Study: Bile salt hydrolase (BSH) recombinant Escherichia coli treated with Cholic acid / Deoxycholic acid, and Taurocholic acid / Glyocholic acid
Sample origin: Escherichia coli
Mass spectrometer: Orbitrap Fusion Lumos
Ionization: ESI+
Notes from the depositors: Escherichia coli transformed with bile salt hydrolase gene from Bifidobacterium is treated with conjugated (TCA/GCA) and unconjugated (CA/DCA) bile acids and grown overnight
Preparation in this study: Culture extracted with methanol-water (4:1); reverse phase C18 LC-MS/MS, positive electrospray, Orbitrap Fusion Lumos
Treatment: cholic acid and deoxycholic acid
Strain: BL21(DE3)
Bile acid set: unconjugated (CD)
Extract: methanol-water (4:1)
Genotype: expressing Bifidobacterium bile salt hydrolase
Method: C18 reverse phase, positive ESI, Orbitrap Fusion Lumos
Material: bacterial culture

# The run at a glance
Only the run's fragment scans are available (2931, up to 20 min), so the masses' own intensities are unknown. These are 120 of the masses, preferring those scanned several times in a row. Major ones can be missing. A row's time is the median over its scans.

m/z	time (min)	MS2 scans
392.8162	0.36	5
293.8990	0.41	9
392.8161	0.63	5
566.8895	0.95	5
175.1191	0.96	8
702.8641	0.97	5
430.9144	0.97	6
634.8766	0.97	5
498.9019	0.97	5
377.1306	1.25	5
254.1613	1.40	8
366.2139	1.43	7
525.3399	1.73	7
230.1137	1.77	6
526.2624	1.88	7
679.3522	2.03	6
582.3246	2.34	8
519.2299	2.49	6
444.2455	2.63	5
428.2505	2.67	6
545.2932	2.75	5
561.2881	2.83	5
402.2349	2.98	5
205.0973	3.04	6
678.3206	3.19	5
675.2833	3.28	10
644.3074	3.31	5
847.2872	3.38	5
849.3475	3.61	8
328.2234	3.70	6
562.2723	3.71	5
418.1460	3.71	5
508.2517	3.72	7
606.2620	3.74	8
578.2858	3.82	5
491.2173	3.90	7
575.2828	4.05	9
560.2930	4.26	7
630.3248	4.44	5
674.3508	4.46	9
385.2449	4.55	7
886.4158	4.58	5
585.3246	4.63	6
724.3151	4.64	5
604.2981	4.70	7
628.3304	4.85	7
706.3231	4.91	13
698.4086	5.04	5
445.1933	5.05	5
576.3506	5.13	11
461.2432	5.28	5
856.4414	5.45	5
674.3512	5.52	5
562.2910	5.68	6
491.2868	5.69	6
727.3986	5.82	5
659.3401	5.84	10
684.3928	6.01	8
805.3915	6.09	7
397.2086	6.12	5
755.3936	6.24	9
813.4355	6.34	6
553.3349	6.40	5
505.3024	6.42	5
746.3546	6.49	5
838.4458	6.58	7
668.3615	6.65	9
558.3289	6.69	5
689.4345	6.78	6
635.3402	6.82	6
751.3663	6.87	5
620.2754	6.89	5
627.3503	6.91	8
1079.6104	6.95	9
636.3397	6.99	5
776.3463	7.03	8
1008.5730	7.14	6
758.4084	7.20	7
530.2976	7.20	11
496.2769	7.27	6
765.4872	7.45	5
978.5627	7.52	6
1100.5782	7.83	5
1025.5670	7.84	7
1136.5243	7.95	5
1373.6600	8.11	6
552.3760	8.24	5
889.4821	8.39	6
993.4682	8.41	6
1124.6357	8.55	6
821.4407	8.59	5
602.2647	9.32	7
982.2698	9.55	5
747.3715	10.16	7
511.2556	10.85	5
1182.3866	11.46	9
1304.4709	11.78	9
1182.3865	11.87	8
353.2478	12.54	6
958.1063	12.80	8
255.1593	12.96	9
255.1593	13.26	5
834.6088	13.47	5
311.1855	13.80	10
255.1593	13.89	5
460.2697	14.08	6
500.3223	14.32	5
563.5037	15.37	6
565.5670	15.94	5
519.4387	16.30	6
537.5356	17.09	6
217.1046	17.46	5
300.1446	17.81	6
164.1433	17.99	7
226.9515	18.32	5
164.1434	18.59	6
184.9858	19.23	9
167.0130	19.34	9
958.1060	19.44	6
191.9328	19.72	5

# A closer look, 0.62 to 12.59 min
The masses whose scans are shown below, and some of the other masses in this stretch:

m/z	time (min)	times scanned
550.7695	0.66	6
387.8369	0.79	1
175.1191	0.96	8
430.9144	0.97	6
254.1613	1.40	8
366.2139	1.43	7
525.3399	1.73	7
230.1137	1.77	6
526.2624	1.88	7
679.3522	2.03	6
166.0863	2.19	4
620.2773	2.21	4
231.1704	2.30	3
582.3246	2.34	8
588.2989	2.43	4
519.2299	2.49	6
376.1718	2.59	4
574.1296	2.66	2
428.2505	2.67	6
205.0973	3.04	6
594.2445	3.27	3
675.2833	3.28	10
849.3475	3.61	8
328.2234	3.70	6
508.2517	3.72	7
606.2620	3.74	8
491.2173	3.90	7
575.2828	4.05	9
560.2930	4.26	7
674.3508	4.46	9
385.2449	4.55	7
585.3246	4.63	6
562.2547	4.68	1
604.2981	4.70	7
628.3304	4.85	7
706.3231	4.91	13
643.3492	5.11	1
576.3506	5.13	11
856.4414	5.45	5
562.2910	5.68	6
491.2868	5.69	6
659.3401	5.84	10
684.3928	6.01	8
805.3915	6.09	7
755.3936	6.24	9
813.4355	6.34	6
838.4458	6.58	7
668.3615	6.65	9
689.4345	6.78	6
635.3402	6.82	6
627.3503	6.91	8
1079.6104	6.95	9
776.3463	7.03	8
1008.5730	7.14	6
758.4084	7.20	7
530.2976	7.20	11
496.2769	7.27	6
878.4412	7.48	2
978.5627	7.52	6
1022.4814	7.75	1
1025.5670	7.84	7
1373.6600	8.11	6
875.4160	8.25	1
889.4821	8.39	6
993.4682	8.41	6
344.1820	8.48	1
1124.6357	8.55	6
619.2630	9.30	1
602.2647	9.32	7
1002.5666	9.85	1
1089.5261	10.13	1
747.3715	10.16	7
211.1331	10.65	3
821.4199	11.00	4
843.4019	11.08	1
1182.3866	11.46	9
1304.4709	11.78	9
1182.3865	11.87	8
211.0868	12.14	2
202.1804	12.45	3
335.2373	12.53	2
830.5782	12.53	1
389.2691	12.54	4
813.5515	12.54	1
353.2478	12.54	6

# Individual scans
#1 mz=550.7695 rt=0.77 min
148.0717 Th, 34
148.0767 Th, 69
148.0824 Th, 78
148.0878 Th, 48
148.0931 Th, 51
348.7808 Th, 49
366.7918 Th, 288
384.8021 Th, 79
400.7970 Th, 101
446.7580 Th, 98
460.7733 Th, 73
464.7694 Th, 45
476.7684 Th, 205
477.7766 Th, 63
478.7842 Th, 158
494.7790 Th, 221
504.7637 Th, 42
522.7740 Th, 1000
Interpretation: Reads as inorganic or metal-containing ion.

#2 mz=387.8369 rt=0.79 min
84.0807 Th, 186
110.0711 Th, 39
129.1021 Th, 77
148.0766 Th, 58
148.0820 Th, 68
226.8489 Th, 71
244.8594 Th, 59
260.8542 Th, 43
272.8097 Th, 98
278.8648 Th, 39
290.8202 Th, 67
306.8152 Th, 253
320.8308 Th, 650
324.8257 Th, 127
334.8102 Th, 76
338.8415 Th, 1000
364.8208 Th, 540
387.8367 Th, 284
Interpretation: Reads as inorganic or metal-containing ion.

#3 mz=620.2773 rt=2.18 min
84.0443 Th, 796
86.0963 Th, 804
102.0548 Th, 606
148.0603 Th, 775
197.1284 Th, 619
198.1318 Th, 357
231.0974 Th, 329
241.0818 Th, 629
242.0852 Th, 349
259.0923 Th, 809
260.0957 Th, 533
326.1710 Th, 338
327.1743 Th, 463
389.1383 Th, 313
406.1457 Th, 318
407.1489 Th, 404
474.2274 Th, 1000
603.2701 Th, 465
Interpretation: Likely formula C25H41N5O13 ([M+H]+, ion C25H42N5O13+). Class: Polypeptides.
Possible structures for C25H41N5O13 [M+H]+ (probability):
  CC(C)CC(N)C(=O)NC(C(=O)NC(CCC(=O)O)C(=O)NC(CCC(=O)O)C(=O)NC(CCC(=O)O)C(=O)O)C(C)O (in silico) 10%
  other 90%
Fragment ions:
  406.1457 C15H24N3O10+
  326.1710 C15H24N3O5+
  259.0923 C10H15N2O6+
  241.0818 C10H13N2O5+
  231.0974 C9H15N2O5+
  197.1284 C10H17N2O2+
  102.0548 C4H8NO2+
  86.0963 C5H12N+
  84.0443 C4H6NO+

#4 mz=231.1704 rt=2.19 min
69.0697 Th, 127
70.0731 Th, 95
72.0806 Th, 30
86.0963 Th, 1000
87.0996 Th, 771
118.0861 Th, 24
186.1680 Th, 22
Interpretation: Tentatively H-Ile-Val-OH, CCC(C)C(N)C(=O)NC(C(=O)O)C(C)C or a related isomer (C11H22N2O3, [M+H]+).
Possible structures for C11H22N2O3 [M+H]+ (probability):
  H-Ile-Val-OH, CCC(C)C(N)C(=O)NC(C(=O)O)C(C)C 10%
  other 90%
Fragment ions:
  86.0963 C5H12N+
  69.0697 C5H9+

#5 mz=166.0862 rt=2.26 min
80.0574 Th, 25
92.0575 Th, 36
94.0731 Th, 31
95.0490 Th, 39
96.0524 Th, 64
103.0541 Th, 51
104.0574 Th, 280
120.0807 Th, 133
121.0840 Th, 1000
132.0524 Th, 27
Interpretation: Ion formula C9H12NO2+; adduct and structure open. Much of the strong signal is not assigned to this ion.

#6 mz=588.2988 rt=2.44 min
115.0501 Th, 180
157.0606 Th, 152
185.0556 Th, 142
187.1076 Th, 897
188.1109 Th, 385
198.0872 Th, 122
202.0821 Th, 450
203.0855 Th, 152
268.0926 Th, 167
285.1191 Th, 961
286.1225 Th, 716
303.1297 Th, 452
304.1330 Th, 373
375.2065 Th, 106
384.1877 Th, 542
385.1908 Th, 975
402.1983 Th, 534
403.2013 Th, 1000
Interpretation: Likely formula C24H41N7O10 ([M+H]+, ion C24H42N7O10+).
Fragment ions:
  402.1983 C16H28N5O7+
  384.1877 C16H26N5O6+
  304.1330 C20H18NO2+
  303.1297 C11H19N4O6+
  286.1225 C20H16NO+
  285.1191 C11H17N4O5+
  268.0926 C11H14N3O5+
  202.0821 C7H12N3O4+
  198.0872 C8H12N3O3+
  187.1076 C8H15N2O3+
  185.0556 C7H9N2O4+
  157.0606 C6H9N2O3+
  115.0501 C4H7N2O2+

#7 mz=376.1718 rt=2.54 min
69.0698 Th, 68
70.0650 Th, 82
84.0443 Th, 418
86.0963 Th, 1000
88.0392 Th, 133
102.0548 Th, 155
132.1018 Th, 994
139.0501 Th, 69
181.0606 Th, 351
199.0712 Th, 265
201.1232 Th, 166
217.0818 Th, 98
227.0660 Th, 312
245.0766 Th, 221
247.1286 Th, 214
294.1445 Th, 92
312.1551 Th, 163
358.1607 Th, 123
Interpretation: Tentatively Glu-Asp-Ile, CCC(C)C(NC(=O)C(CC(=O)O)NC(=O)C(N)CCC(=O)O)C(=O)O or a related isomer (C15H25N3O8, [M+H]+). Class: Polypeptides.
Possible structures for C15H25N3O8 [M+H]+ (probability):
  Glu-Asp-Ile, CCC(C)C(NC(=O)C(CC(=O)O)NC(=O)C(N)CCC(=O)O)C(=O)O 28%
  Glu-Asp-Leu, CC(C)CC(NC(=O)C(CC(=O)O)NC(=O)C(N)CCC(=O)O)C(=O)O 5%
  other 67%
Fragment ions:
  358.1607 C15H24N3O7+ (loss of H2O)
  312.1551 C14H22N3O5+ (loss of CH2O2 + H2O)
  294.1445 C14H20N3O4+
  247.1286 C10H19N2O5+
  245.0766 C9H13N2O6+
  227.0660 C9H11N2O5+
  217.0818 C8H13N2O5+
  201.1232 C9H17N2O3+
  199.0712 C8H11N2O4+
  181.0606 C8H9N2O3+
  139.0501 C6H7N2O2+
  132.1018 C6H14NO2+
  102.0548 C4H8NO2+
  88.0392 C3H6NO2+
  86.0963 C5H12N+
  84.0443 C4H6NO+
  70.0650 C4H8N+
  69.0698 C5H9+

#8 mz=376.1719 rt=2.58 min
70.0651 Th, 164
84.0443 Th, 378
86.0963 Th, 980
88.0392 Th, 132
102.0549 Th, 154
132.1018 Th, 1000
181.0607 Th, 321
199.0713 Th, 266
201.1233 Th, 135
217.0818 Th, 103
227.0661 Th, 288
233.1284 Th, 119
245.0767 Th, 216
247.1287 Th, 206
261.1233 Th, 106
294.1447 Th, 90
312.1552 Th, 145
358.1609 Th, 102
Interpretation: Tentatively Glu-Asp-Ile, CCC(C)C(NC(=O)C(CC(=O)O)NC(=O)C(N)CCC(=O)O)C(=O)O or a related isomer (C15H25N3O8, [M+H]+). Class: Polypeptides.
Possible structures for C15H25N3O8 [M+H]+ (probability):
  Glu-Asp-Ile, CCC(C)C(NC(=O)C(CC(=O)O)NC(=O)C(N)CCC(=O)O)C(=O)O 28%
  Glu-Asp-Leu, CC(C)CC(NC(=O)C(CC(=O)O)NC(=O)C(N)CCC(=O)O)C(=O)O 5%
  other 67%
Fragment ions:
  358.1609 C15H24N3O7+ (loss of H2O)
  312.1552 C14H22N3O5+ (loss of CH2O2 + H2O)
  294.1447 C14H20N3O4+
  261.1233 C14H17N2O3+
  247.1287 C10H19N2O5+
  245.0767 C9H13N2O6+
  233.1284 C13H17N2O2+
  227.0661 C9H11N2O5+
  217.0818 C8H13N2O5+
  201.1233 C9H17N2O3+
  199.0713 C8H11N2O4+
  181.0607 C8H9N2O3+
  132.1018 C6H14NO2+
  102.0549 C4H8NO2+
  88.0392 C3H6NO2+
  86.0963 C5H12N+
  84.0443 C4H6NO+
  70.0651 C4H8N+

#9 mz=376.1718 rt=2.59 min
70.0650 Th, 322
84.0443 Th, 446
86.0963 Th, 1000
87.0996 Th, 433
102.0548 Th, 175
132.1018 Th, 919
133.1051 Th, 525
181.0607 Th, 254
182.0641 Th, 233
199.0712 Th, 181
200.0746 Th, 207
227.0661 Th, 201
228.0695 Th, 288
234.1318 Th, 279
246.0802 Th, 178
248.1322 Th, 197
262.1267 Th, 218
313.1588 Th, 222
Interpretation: Tentatively Glu-Asp-Ile, CCC(C)C(NC(=O)C(CC(=O)O)NC(=O)C(N)CCC(=O)O)C(=O)O or a related isomer (C15H25N3O8, [M+H]+).
Possible structures for C15H25N3O8 [M+H]+ (probability):
  Glu-Asp-Ile, CCC(C)C(NC(=O)C(CC(=O)O)NC(=O)C(N)CCC(=O)O)C(=O)O 17%
  Glu-Asp-Leu, CC(C)CC(NC(=O)C(CC(=O)O)NC(=O)C(N)CCC(=O)O)C(=O)O 3%
  other 80%
Fragment ions:
  227.0661 C9H11N2O5+
  199.0712 C8H11N2O4+
  181.0607 C8H9N2O3+
  132.1018 C6H14NO2+
  102.0548 C4H8NO2+
  86.0963 C5H12N+
  84.0443 C4H6NO+
  70.0650 C4H8N+

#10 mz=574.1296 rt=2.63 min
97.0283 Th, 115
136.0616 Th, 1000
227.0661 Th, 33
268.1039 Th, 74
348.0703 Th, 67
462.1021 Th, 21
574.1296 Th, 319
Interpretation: Likely formula C19H24N7O12P ([M+H]+, ion C19H25N7O12P+).
Possible structures for C19H24N7O12P [M+H]+ (probability):
  Nc1ncnc2c1ncn2C1OC(CO)C(OP(=O)(O)OCC2OC(n3ccc(=O)[nH]c3=O)C(O)C2O)C1O 25%
  Uridylyladenosine, Nc1ncnc2c1ncn2C1OC(COP(=O)(O)OC2C(CO)OC(n3ccc(=O)[nH]c3=O)C2O)C(O)C1O 17%
  other 58%
Fragment ions:
  574.1296 C19H25N7O12P+ (precursor)
  268.1039 C10H14N5O4+
  136.0616 C5H6N5+
  97.0283 C5H5O2+

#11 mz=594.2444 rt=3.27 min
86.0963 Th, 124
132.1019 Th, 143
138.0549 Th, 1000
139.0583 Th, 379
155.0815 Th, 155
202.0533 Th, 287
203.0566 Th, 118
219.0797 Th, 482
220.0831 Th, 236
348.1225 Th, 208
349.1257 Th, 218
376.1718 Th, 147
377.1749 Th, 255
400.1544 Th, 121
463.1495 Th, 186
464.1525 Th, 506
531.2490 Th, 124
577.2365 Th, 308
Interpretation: Tentative composition C23H40N5O11S+.
Fragment ions:
  463.1495 C17H27N4O9S+
  376.1718 C15H26N3O8+
  348.1225 C13H22N3O6S+
  202.0533 C8H12NO3S+
  155.0815 C7H11N2O2+
  138.0549 C7H8NO2+
  132.1019 C6H14NO2+
  86.0963 C5H12N+

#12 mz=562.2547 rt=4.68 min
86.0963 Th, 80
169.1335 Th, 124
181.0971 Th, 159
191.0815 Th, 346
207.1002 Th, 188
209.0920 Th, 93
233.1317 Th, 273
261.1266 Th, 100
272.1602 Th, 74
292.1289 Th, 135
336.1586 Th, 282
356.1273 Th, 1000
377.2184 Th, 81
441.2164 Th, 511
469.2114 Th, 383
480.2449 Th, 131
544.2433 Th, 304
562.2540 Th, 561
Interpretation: Likely formula C23H39N5O9S ([M+H]+, ion C23H40N5O9S+). Class: Polypeptides.
Fragment ions:
  562.2540 C23H40N5O9S+ (precursor)
  544.2433 C23H38N5O8S+ (loss of H2O)
  480.2449 C22H34N5O7+
  469.2114 C21H33N4O6S+ (loss of C2H7NO3)
  441.2164 C20H33N4O5S+
  377.2184 C19H29N4O4+
  356.1273 C15H22N3O5S+
  292.1289 C14H18N3O4+
  272.1602 C12H22N3O4+
  209.0920 C10H13N2O3+
  207.1002 C10H13N3O2+•
  191.0815 C10H11N2O2+
  181.0971 C9H13N2O2+
  169.1335 C9H17N2O+
  86.0963 C5H12N+

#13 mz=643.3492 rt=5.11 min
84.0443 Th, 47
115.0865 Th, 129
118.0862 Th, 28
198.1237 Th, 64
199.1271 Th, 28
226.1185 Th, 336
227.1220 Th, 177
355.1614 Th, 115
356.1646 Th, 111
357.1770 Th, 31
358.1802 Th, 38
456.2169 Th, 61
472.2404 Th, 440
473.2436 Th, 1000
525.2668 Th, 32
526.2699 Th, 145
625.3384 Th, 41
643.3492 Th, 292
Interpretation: Likely formula C28H47N7O10 ([M+H]+, ion C28H48N7O10+). The selected precursor is its M+1 isotope peak.

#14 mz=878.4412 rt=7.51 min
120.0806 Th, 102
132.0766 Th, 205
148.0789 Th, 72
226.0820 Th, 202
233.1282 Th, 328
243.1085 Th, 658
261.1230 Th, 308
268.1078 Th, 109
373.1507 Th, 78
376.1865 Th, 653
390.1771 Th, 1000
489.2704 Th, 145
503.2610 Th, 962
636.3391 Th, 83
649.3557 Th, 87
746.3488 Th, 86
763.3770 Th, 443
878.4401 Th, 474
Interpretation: Likely formula C43H59N9O11 ([M+H]+, ion C43H60N9O11+).
Fragment ions:
  878.4401 C43H60N9O11+ (precursor)
  746.3488 C38H48N7O9+
  503.2610 C24H35N6O6+
  376.1865 C19H26N3O5+
  268.1078 C15H14N3O2+
  261.1230 C14H17N2O3+
  243.1085 C9H15N4O4+
  233.1282 C13H17N2O2+
  226.0820 C9H12N3O4+
  132.0766 C4H10N3O2+
  120.0806 C8H10N+

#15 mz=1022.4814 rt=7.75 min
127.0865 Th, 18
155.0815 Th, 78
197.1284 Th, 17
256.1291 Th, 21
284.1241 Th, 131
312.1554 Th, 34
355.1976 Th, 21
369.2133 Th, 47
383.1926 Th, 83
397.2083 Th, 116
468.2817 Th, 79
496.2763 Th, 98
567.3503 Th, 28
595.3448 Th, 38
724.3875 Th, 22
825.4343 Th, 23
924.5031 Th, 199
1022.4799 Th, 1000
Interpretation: Precursor loses H3PO4 to 924.5031. Low-mass fragments fit 155.0815 C7H11N2O2+, 127.0865 C6H11N2O+.

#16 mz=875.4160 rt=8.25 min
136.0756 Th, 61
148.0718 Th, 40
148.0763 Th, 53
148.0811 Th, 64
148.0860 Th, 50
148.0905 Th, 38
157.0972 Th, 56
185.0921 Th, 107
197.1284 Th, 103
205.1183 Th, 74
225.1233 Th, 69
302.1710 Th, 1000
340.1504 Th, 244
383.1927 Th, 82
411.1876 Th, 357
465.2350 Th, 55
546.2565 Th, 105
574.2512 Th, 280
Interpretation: Low-mass fragments fit 157.0972 C7H13N2O2+, 136.0756 C8H10NO+.

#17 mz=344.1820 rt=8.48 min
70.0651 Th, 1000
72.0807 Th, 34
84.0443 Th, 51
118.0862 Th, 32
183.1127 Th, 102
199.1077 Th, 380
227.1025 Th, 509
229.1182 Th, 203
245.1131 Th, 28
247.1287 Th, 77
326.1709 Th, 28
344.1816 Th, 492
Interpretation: Tentatively Pro-Glu-Val, CC(C)C(NC(=O)C(CCC(=O)O)NC(=O)C1CCCN1)C(=O)O or a related isomer (C15H25N3O6, [M+H]+). Class: Carboxylic acids and derivatives.
Possible structures for C15H25N3O6 [M+H]+ (probability):
  Pro-Glu-Val, CC(C)C(NC(=O)C(CCC(=O)O)NC(=O)C1CCCN1)C(=O)O 45%
  other 55%
Fragment ions:
  344.1816 C15H26N3O6+ (precursor)
  247.1287 C10H19N2O5+ (loss of C5H7NO)
  229.1182 C10H17N2O4+
  227.1025 C10H15N2O4+
  199.1077 C9H15N2O3+
  183.1127 C9H15N2O2+
  84.0443 C4H6NO+
  70.0651 C4H8N+

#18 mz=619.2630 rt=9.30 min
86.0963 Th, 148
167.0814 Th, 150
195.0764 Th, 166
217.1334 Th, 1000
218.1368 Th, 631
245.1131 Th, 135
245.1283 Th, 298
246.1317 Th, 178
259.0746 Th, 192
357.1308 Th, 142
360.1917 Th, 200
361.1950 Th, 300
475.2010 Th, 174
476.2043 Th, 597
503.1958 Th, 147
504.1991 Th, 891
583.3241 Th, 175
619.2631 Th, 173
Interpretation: Likely formula C29H39N5O8S ([M+H]+, ion C29H40N5O8S+). Class: Polypeptides. The selected precursor is its M+1 isotope peak.

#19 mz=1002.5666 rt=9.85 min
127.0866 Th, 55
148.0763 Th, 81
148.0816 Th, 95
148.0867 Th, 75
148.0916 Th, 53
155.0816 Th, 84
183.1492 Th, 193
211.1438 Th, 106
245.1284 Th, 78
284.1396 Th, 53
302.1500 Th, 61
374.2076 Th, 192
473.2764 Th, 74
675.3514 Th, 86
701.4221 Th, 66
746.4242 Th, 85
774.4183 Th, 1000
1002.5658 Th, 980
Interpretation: Low-mass fragments fit 155.0816 C7H11N2O2+, 127.0866 C6H11N2O+.

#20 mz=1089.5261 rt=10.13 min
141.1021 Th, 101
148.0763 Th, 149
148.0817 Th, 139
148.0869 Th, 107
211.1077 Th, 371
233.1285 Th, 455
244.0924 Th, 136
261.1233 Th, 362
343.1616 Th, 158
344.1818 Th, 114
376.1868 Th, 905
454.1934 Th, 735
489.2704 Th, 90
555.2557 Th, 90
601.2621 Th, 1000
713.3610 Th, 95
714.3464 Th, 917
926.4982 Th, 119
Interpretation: Low-mass fragments fit 141.1021 C7H13N2O+.

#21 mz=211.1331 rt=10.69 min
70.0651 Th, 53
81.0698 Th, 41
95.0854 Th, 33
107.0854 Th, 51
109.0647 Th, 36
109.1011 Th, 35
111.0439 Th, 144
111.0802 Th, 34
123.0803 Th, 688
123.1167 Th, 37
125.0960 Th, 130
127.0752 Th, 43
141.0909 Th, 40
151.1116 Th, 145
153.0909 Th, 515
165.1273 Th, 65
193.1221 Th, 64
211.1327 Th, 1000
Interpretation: Ion formula C12H19O3+; adduct and structure open.
Fragment ions:
  211.1327 C12H19O3+ (precursor)
  193.1221 C12H17O2+ (loss of H2O)
  165.1273 C11H17O+ (loss of CH2O2)
  153.0909 C9H13O2+ (loss of C3H6O)
  151.1116 C10H15O+ (loss of C2H4O2)
  141.0909 C8H13O2+ (loss of C4H6O)
  127.0752 C7H11O2+ (loss of C5H8O)
  125.0960 C8H13O+ (loss of C4H6O2)
  123.1167 C9H15+ (loss of C3H4O3)
  123.0803 C8H11O+ (loss of C4H8O2)
  111.0802 C7H11O+
  111.0439 C6H7O2+
  109.1011 C8H13+
  109.0647 C7H9O+
  107.0854 C8H11+
  95.0854 C7H11+
  81.0698 C6H9+

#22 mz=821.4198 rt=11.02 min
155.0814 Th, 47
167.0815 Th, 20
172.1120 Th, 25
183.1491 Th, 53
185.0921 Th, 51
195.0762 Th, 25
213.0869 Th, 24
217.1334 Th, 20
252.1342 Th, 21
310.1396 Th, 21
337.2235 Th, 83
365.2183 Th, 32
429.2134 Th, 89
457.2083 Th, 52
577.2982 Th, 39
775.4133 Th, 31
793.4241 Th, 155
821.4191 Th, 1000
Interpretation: Likely formula C41H56N8O10 ([M+H]+, ion C41H57N8O10+).
Fragment ions:
  821.4191 C41H57N8O10+ (precursor)
  793.4241 C40H57N8O9+ (loss of CO)
  775.4133 C40H55N8O8+ (loss of CH2O2)
  577.2982 C27H41N6O8+
  337.2235 C17H29N4O3+
  310.1396 C14H20N3O5+
  252.1342 C12H18N3O3+
  217.1334 C13H17N2O+
  213.0869 C9H13N2O4+
  195.0762 C9H11N2O3+
  185.0921 C8H13N2O3+
  183.1491 C10H19N2O+
  172.1120 C12H14N+
  167.0815 C8H11N2O2+
  155.0814 C7H11N2O2+

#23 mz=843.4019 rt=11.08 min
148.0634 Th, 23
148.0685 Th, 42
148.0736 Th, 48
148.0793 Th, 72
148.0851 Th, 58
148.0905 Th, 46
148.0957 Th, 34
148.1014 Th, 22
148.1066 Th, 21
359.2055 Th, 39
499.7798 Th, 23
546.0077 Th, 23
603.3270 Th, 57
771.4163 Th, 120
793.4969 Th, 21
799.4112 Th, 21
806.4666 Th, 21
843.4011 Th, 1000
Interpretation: Appears at about the same time as scan 22, and the two masses fit one molecule, C41H56N8O10, as [M+H]+ there and [M+Na]+ here. So this ion is probably C41H56N8NaO10+.
Fragment ions:
  843.4011 C41H56N8NaO10+ (precursor)
  799.4112 C40H56N8NaO8+ (loss of CO2)

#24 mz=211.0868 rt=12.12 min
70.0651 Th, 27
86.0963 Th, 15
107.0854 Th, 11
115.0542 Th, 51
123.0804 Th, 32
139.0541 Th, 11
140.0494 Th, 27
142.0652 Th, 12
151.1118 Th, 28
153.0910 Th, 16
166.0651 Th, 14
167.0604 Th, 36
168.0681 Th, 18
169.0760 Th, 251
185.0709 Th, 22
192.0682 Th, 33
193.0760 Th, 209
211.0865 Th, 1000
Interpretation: Likely formula C13H10N2O ([M+H]+, ion C13H11N2O+).
Possible structures for C13H10N2O [M+H]+ (probability):
  1-acetyl beta carboline, CC(=O)c1nccc2c1[nH]c1ccccc12 23%
  other 77%
Fragment ions:
  211.0865 C13H11N2O+ (precursor)
  193.0760 C13H9N2+ (loss of H2O)
  192.0682 C13H8N2+•
  185.0709 C11H9N2O+ (loss of C2H2)
  169.0760 C11H9N2+ (loss of C2H2O)
  167.0604 C11H7N2+ (loss of C2H4O)
  166.0651 C12H8N+ (loss of CH3NO)
  142.0652 C10H8N+ (loss of C3H3NO)
  140.0494 C10H6N+ (loss of C3H5NO)
  139.0541 C11H7+ (loss of C2H4N2O)
  115.0542 C9H7+ (loss of C4H4N2O)

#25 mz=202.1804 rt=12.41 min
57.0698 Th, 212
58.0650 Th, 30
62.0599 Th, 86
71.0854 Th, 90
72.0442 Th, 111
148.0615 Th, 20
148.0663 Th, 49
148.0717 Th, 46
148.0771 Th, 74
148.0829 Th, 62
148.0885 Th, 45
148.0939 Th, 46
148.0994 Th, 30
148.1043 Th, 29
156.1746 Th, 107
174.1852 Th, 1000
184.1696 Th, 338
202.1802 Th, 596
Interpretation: Likely formula C11H23NO2 ([M+H]+, ion C11H24NO2+). Class: Carboxylic acids and derivatives.
Possible structures for C11H23NO2 [M+H]+ (probability):
  CCCCCCCCN(C=O)CCO (in silico) 19%
  other 81%
Fragment ions:
  202.1802 C11H24NO2+ (precursor)
  184.1696 C11H22NO+ (loss of H2O)
  174.1852 C10H24NO+ (loss of CO)
  156.1746 C10H22N+ (loss of CH2O2)
  72.0442 C3H6NO+
  71.0854 C5H11+
  62.0599 C2H8NO+
  57.0698 C4H9+

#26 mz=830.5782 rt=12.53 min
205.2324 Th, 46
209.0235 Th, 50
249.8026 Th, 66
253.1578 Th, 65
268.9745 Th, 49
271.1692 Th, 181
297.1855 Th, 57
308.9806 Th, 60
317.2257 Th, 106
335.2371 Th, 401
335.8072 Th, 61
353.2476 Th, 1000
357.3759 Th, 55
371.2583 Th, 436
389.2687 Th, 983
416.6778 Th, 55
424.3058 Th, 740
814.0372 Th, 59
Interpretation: Ion formula C48H80NO10+; adduct and structure open. This ion alone may not settle the call.
Fragment ions:
  424.3058 C24H42NO5+
  389.2687 C24H37O4+
  371.2583 C24H35O3+
  353.2476 C24H33O2+
  335.2371 C24H31O+
  317.2257 C24H29+
  297.1855 C20H25O2+
  271.1692 C18H23O2+
  253.1578 C18H21O+

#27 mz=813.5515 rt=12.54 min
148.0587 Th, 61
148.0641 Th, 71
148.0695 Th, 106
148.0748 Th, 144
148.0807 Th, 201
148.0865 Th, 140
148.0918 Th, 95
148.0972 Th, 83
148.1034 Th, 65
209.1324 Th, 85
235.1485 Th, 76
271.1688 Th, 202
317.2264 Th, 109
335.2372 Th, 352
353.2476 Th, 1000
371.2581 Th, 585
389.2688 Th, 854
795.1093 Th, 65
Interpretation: Ion formula C48H77O10+; adduct and structure open. Class: Steroids and steroid derivatives.
Fragment ions:
  389.2688 C24H37O4+
  371.2581 C24H35O3+
  353.2476 C24H33O2+
  335.2372 C24H31O+
  317.2264 C24H29+
  271.1688 C18H23O2+
  235.1485 C18H19+
  209.1324 C16H17+

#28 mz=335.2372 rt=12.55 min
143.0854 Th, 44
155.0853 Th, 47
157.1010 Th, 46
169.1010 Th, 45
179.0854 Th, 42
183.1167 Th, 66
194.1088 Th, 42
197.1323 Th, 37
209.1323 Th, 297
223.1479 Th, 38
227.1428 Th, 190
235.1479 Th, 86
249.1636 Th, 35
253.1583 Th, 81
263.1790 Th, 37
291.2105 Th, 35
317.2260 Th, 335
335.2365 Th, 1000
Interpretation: Tentative composition C24H31O+. May be an in-source fragment.
Fragment ions:
  335.2365 C24H31O+ (precursor)
  317.2260 C24H29+ (loss of H2O)
  291.2105 C22H27+ (loss of C2H4O)
  263.1790 C20H23+ (loss of C4H8O)
  253.1583 C18H21O+ (loss of C6H10)
  249.1636 C19H21+ (loss of C5H10O)
  235.1479 C18H19+
  227.1428 C16H19O+
  223.1479 C17H19+
  209.1323 C16H17+
  197.1323 C15H17+
  194.1088 C15H14+•
  183.1167 C14H15+
  179.0854 C14H11+
  169.1010 C13H13+
  157.1010 C12H13+
  155.0853 C12H11+
  143.0854 C11H11+

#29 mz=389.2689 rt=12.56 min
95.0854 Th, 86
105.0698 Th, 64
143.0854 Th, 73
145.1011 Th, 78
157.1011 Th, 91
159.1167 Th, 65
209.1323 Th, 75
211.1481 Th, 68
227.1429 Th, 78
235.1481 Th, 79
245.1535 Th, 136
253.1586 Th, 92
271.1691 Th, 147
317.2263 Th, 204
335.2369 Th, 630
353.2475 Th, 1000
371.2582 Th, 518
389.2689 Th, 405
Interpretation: Ion formula C24H37O4+; adduct and structure open.
Fragment ions:
  389.2689 C24H37O4+ (precursor)
  371.2582 C24H35O3+ (loss of H2O)
  353.2475 C24H33O2+ (loss of 2 H2O)
  335.2369 C24H31O+ (loss of 3 H2O)
  317.2263 C24H29+
  271.1691 C18H23O2+
  245.1535 C16H21O2+
  227.1429 C16H19O+
  211.1481 C16H19+
  209.1323 C16H17+
  159.1167 C12H15+
  157.1011 C12H13+
  145.1011 C11H13+
  143.0854 C11H11+
  105.0698 C8H9+
  95.0854 C7H11+

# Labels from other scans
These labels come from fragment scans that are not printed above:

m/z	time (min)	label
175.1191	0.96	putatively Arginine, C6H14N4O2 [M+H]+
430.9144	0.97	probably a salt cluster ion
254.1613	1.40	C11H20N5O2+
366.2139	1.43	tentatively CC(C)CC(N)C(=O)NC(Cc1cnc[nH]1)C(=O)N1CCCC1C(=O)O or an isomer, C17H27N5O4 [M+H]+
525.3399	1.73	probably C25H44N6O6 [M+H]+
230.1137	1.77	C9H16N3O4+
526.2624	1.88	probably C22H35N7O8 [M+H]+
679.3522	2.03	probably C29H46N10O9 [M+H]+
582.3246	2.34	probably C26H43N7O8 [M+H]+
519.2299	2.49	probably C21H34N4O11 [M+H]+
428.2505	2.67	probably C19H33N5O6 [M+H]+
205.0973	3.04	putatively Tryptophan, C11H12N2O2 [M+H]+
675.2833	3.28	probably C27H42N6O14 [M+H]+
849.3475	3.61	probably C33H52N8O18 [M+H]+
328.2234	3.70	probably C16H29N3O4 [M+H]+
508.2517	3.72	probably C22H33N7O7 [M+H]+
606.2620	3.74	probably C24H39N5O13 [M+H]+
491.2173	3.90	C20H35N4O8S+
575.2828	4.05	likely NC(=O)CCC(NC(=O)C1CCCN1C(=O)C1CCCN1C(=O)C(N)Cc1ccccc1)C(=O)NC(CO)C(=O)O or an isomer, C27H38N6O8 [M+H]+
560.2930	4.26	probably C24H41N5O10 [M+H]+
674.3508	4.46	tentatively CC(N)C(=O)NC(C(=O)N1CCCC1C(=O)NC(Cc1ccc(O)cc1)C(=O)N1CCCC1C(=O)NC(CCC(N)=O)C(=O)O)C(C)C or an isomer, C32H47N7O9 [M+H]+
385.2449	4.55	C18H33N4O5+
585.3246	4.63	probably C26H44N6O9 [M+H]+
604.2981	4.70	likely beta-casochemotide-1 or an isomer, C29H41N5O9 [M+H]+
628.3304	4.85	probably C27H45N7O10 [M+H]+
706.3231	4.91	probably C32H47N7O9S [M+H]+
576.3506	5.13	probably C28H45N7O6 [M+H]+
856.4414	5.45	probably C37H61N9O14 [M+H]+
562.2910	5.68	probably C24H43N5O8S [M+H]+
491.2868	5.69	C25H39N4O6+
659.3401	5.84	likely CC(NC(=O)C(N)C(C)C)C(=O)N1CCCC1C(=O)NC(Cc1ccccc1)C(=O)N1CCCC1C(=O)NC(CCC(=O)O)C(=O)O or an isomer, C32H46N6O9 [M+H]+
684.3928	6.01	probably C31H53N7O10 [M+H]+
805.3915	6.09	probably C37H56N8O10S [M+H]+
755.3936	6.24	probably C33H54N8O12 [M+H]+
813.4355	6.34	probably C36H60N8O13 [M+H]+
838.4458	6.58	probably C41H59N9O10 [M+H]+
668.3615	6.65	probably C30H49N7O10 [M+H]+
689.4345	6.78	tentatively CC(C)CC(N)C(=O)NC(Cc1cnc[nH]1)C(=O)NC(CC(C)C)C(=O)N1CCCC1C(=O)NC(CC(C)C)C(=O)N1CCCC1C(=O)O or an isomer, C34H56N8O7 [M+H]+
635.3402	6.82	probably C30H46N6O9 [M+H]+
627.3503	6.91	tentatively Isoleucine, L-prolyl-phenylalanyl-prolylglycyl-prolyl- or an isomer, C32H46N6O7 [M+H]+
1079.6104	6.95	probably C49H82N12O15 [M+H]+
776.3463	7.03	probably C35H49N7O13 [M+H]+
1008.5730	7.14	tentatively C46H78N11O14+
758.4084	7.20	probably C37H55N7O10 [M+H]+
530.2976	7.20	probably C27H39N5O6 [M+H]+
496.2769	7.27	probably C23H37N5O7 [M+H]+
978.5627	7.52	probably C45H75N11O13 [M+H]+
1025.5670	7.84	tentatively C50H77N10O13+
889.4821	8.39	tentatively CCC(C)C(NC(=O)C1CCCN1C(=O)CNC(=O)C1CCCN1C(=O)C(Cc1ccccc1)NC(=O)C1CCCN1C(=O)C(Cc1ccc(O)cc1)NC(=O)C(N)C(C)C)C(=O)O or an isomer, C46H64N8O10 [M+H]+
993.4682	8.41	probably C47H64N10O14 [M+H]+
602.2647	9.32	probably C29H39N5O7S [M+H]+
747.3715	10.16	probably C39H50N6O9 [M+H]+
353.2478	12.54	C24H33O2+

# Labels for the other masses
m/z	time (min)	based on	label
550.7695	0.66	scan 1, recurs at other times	probably an inorganic or metal-containing ion (perhaps background, or a peak's tail)
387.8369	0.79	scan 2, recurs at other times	probably an inorganic or metal-containing ion (perhaps background, or a peak's tail)
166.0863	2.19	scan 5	probably C9H12NO2+ (the spectrum may be mixed)
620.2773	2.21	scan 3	probably C25H41N5O13 [M+H]+
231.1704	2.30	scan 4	tentatively H-Ile-Val-OH or an isomer, C11H22N2O3 [M+H]+
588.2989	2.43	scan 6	probably C24H41N7O10 [M+H]+
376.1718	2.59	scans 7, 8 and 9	tentatively Glu-Asp-Ile or an isomer, C15H25N3O8 [M+H]+
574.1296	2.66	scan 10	probably C19H24N7O12P [M+H]+
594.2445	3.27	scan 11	tentatively C23H40N5O11S+
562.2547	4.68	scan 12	probably C23H39N5O9S [M+H]+
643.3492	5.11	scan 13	perhaps an isotope peak of C28H48N7O10+
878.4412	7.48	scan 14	probably C43H59N9O11 [M+H]+
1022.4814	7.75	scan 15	no label
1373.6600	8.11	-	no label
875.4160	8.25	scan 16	no label
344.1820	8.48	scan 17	tentatively Pro-Glu-Val or an isomer, C15H25N3O6 [M+H]+
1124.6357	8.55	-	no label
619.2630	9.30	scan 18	perhaps an isotope peak of C29H40N5O8S+
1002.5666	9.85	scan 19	no label
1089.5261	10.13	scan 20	no label
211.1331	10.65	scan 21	C12H19O3+
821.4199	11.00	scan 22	probably C41H56N8O10 [M+H]+
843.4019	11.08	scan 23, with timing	probably [M+Na]+ of the molecule that gives 821.4199 (C41H56N8O10)
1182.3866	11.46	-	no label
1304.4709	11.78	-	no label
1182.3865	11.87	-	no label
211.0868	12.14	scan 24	probably C13H10N2O [M+H]+
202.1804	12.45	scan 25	probably C11H23NO2 [M+H]+
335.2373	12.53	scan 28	tentatively C24H31O+
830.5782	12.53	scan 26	probably C48H80NO10+
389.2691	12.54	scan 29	C24H37O4+
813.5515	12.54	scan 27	C48H77O10+

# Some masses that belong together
- At 11.00 min, 2 masses probably come from one molecule, C41H56N8O10: 821.4199 [M+H]+ and 843.4019 [M+Na]+.